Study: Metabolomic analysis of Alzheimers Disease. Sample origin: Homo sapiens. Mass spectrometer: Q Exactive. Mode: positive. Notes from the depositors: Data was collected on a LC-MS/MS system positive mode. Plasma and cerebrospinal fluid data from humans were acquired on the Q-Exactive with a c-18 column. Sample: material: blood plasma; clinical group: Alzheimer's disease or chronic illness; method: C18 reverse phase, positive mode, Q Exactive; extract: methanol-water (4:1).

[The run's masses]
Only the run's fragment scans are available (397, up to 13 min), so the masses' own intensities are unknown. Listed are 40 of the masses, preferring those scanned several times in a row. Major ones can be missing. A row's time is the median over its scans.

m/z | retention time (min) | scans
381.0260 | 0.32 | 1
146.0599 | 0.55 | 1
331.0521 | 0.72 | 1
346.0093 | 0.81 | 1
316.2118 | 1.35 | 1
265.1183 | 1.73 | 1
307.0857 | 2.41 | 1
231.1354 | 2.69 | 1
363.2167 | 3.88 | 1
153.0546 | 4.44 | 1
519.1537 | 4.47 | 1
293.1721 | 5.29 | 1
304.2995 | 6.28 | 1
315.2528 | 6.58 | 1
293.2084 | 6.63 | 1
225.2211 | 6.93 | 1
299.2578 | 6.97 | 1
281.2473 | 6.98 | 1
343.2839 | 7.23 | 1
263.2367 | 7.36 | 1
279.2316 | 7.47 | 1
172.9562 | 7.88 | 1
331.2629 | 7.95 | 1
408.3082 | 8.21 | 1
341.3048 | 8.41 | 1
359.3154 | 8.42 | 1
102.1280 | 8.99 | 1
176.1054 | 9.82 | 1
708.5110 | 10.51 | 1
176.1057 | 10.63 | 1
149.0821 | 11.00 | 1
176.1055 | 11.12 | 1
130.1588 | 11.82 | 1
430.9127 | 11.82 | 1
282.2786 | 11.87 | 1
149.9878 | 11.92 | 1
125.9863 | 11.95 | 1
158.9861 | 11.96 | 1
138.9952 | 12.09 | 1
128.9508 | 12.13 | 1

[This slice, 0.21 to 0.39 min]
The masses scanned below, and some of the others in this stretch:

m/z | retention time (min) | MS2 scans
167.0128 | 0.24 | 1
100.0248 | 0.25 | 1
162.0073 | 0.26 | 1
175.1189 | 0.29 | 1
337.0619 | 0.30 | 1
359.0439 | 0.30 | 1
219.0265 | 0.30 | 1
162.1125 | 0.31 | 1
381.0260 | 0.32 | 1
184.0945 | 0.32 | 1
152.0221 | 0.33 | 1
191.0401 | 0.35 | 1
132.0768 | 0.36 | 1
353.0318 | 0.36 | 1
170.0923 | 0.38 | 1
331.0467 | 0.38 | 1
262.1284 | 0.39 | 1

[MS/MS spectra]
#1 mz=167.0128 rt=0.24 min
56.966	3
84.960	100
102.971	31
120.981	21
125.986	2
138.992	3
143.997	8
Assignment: Reads as inorganic or metal-containing ion. (p = 0.80)

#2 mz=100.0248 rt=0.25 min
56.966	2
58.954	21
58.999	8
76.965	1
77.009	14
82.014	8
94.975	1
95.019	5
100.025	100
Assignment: Likely magnesium adduct ion: MgC2H6NO2+. (p = 0.74)

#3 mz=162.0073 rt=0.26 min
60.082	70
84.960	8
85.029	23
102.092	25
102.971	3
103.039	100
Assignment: Reads as inorganic or metal-containing ion. A better scan would help confirm this. (p = 0.78)

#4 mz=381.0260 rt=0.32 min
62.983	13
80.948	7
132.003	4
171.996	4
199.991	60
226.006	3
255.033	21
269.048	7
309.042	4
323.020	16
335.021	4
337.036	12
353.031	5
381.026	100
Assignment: Ion formula probably C14H10ClF4N2O4+.

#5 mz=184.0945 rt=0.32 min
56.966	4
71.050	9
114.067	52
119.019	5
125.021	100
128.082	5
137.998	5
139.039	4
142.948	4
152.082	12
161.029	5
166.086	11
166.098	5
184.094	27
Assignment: [M+Na]+ of C7H15NO3, probably Carnitine, C[N+](C)(C)CC(O)CC(=O)O. A better scan would help confirm this. (p = 0.73).
Chance of each structure for C7H16NO3 [M+Na]+: 0.73 Carnitine, C[N+](C)(C)CC(O)CC(=O)O; 0.27 something else
Fragment ions: 71.050 = C4H7O+; 125.021 = C4H6NaO3+ loss of C3H9N; 184.094 = C7H15NNaO3+ (precursor)

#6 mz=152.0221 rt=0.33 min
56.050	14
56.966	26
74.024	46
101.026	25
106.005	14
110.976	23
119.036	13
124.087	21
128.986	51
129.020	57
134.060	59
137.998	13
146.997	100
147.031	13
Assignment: By mass alone: 74.024 C2H4NO2+.

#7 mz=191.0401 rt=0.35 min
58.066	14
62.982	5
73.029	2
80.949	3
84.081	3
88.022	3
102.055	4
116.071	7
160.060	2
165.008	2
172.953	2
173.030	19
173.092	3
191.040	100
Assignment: Precursor loses H2O to 173.030.

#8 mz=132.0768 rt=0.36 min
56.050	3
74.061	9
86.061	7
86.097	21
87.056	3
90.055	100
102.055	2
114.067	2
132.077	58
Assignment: [M+H]+ of C4H9N3O2, probably Creatine, CN(CC(=O)O)C(=N)N. (p = 0.88). Likely class: Carboxylic acids and derivatives.
Chance of each structure for C4H9N3O2 [M+H]+: 0.88 Creatine, CN(CC(=O)O)C(=N)N; 0.12 something else
Fragment ions: 74.061 = C3H8NO+ loss of CH2N2O; 90.055 = C3H8NO2+ loss of CH2N2; 132.077 = C4H10N3O2+ (precursor)

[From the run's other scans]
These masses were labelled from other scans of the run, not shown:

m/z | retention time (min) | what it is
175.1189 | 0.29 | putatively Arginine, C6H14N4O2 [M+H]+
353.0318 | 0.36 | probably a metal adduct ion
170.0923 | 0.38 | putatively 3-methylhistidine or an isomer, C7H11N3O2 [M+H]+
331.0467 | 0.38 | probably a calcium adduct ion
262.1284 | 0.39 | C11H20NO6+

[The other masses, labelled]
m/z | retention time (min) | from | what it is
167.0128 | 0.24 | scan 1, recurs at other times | probably an inorganic or metal-containing ion (perhaps background, or a peak's tail)
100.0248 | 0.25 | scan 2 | probably a magnesium adduct ion
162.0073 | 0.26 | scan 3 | probably an inorganic or metal-containing ion
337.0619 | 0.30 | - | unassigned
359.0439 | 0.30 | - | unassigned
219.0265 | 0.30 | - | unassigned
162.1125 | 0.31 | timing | probably [M+H]+ of the molecule that gives 184.0945 (likely Carnitine)
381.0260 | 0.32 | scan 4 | tentatively C14H10ClF4N2O4+
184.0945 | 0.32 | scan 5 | likely Carnitine, C7H15NO3 [M+Na]+
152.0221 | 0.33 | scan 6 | unassigned
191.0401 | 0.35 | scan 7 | unassigned
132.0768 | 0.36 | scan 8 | likely Creatine, C4H9N3O2 [M+H]+

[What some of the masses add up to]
- At 0.32 min, 2 masses probably come from one molecule, likely Carnitine (C7H15NO3): 184.0945 [M+Na]+ and 162.1125 [M+H]+.